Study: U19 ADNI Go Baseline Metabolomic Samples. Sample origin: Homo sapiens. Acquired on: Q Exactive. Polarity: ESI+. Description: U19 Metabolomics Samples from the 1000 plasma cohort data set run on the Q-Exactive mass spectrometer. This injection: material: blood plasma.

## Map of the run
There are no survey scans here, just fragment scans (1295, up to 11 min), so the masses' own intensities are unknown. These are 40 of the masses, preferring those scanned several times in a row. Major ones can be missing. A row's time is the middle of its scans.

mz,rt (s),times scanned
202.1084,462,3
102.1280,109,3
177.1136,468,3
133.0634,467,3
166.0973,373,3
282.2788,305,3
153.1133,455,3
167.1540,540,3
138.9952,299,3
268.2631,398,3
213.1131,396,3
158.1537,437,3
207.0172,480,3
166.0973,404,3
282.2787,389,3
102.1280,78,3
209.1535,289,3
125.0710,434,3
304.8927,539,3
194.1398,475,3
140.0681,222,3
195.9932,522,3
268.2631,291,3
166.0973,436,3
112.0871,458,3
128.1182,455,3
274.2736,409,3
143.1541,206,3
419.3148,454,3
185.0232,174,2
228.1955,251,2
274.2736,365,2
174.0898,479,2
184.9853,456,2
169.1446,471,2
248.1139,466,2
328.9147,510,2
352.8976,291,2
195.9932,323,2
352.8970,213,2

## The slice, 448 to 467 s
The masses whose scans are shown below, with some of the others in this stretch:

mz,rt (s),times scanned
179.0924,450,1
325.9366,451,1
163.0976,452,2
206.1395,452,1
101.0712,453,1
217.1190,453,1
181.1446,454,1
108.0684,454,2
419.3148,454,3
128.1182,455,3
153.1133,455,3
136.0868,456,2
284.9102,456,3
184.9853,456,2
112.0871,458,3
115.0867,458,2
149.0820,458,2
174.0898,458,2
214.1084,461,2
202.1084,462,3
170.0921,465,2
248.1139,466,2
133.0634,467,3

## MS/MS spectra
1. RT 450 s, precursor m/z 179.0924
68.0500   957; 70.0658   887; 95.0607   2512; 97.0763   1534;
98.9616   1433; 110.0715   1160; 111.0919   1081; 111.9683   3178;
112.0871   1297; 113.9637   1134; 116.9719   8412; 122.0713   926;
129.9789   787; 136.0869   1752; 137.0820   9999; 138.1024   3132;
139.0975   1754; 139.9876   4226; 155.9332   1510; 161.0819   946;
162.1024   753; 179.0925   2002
The ion is C8H11N4O+. This scan alone may not settle the call.

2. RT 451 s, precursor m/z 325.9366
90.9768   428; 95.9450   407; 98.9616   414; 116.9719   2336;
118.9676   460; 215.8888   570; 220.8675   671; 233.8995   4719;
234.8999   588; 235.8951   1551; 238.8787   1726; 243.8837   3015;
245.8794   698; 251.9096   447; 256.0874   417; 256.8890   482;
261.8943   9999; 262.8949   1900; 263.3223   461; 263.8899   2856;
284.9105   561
Reads as inorganic or metal-containing ion. Estimated probability 0.80.

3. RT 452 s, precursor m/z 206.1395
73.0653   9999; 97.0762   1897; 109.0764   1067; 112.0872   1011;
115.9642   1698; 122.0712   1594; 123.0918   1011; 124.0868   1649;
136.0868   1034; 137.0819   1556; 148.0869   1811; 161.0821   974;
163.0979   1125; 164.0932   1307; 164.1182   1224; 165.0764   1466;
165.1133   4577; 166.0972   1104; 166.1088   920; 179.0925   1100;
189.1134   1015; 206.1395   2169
Tentative composition C10H16N5+. This scan alone may not settle the call. Estimated probability 0.85.
Fragment ions: 206.1395 C10H16N5+ (precursor); 189.1134 C10H13N4+ loss of NH3; 166.1088 C7H12N5+ loss of C3H4; 165.1133 C8H13N4+ loss of C2H3N; 164.1182 C9H14N3+ loss of CH2N2; 164.0932 C7H10N5+ loss of C3H6; 163.0979 C8H11N4+ loss of C2H5N; 161.0821 C8H9N4+ loss of C2H7N; 148.0869 C8H10N3+ loss of C2H6N2; 137.0819 C6H9N4+ loss of C4H7N; 136.0868 C7H10N3+ loss of C3H6N2; 124.0868 C6H10N3+ loss of C4H6N2; 123.0918 C7H11N2+ loss of C3H5N3; 122.0712 C6H8N3+ loss of C4H8N2; 112.0872 C5H10N3+ loss of C5H6N2; 109.0764 C6H9N2+ loss of C4H7N3; 97.0762 C5H9N2+

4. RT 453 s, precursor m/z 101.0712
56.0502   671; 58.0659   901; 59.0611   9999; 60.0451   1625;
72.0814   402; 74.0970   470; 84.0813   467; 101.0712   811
Ion C4H9N2O+, likely [M+H]+ of C4H8N2O; structure open. Estimated probability 0.80.
Fragment ions: 101.0712 C4H9N2O+ (precursor); 60.0451 C2H6NO+ loss of C2H3N; 59.0611 C2H7N2+ loss of C2H2O; 58.0659 C3H8N+ loss of HNCO; 56.0502 C3H6N+ loss of CH3NO

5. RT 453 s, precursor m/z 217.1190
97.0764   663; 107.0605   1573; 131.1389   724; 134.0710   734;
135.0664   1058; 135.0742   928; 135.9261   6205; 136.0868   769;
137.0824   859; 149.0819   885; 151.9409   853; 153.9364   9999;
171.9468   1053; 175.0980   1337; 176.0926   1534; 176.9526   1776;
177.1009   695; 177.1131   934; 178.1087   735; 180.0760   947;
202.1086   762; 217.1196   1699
Tentative composition C10H13N6+. This scan alone may not settle the call. Some main peaks are unassigned, so the spectrum may be mixed.

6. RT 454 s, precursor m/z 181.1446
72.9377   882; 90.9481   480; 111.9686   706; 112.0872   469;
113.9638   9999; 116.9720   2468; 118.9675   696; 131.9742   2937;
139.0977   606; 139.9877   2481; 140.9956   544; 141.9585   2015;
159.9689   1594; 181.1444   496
The ion is C9H17N4+. This ion alone may not settle the call. Some main peaks are unassigned, so the spectrum may be mixed.

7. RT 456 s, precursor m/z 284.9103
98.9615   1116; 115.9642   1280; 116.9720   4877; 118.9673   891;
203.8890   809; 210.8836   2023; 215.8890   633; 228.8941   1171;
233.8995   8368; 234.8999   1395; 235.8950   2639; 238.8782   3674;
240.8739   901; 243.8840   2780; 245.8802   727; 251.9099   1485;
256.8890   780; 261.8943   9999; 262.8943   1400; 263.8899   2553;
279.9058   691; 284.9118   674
Reads as inorganic or metal-containing ion. Estimated probability 0.80.

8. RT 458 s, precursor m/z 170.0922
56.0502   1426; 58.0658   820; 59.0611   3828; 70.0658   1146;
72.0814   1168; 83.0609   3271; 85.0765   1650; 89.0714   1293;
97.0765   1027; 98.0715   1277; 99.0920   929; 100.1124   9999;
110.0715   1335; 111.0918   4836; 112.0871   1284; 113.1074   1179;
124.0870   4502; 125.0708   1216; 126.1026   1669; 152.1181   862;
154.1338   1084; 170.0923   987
Ion C7H12N3O2+, likely [M+H]+ of C7H11N3O2; structure open. Estimated probability 0.79.
Fragment ions: 170.0923 C7H12N3O2+ (precursor); 126.1026 C6H12N3+ loss of CO2; 125.0708 C6H9N2O+ loss of CH3NO; 124.0870 C6H10N3+ loss of CH2O2; 112.0871 C5H10N3+ loss of C2H2O2; 111.0918 C6H11N2+ loss of CHNO2; 110.0715 C5H8N3+ loss of C2H4O2; 99.0920 C5H11N2+ loss of C2HNO2; 98.0715 C4H8N3+ loss of C3H4O2; 97.0765 C5H9N2+ loss of C2H3NO2; 89.0714 C3H9N2O+ loss of C4H3NO; 85.0765 C4H9N2+ loss of C3H3NO2; 83.0609 C4H7N2+ loss of C3H5NO2; 72.0814 C4H10N+ loss of C3H2N2O2; 70.0658 C4H8N+; 59.0611 C2H7N2+; 58.0658 C3H8N+; 56.0502 C3H6N+
Possible structures (probability): 1-Methyl-L-histidine, Cn1cnc(CC(N)C(=O)O)c1 as [M+H]+: 6%; 3-methylhistidine, C[n+]1c[nH]cc1CC(N)C(=O)O as [M+H]+: 6%; 2-(1H-imidazol-5-ylmethylamino)propanoic acid, CC(NCc1cnc[nH]1)C(=O)O as [M+H]+: 4%; not listed: 84%

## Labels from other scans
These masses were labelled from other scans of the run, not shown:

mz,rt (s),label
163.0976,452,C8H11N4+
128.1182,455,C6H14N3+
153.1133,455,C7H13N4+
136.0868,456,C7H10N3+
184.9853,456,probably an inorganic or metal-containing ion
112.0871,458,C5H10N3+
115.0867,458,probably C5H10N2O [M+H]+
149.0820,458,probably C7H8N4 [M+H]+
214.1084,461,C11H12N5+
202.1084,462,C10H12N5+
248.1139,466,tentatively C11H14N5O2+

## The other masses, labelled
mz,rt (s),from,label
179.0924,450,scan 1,probably C8H11N4O+
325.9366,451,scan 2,probably an inorganic or metal-containing ion
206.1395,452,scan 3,tentatively C10H16N5+
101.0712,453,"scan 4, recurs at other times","probably C4H8N2O [M+H]+ (perhaps background, or a peak's tail)"
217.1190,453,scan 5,tentatively C10H13N6+ (the spectrum may be mixed)
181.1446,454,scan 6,probably C9H17N4+ (the spectrum may be mixed)
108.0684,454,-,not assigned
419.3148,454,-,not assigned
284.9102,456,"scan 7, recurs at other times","probably an inorganic or metal-containing ion (perhaps background, or a peak's tail)"
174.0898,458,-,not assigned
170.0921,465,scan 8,probably C7H11N3O2 [M+H]+
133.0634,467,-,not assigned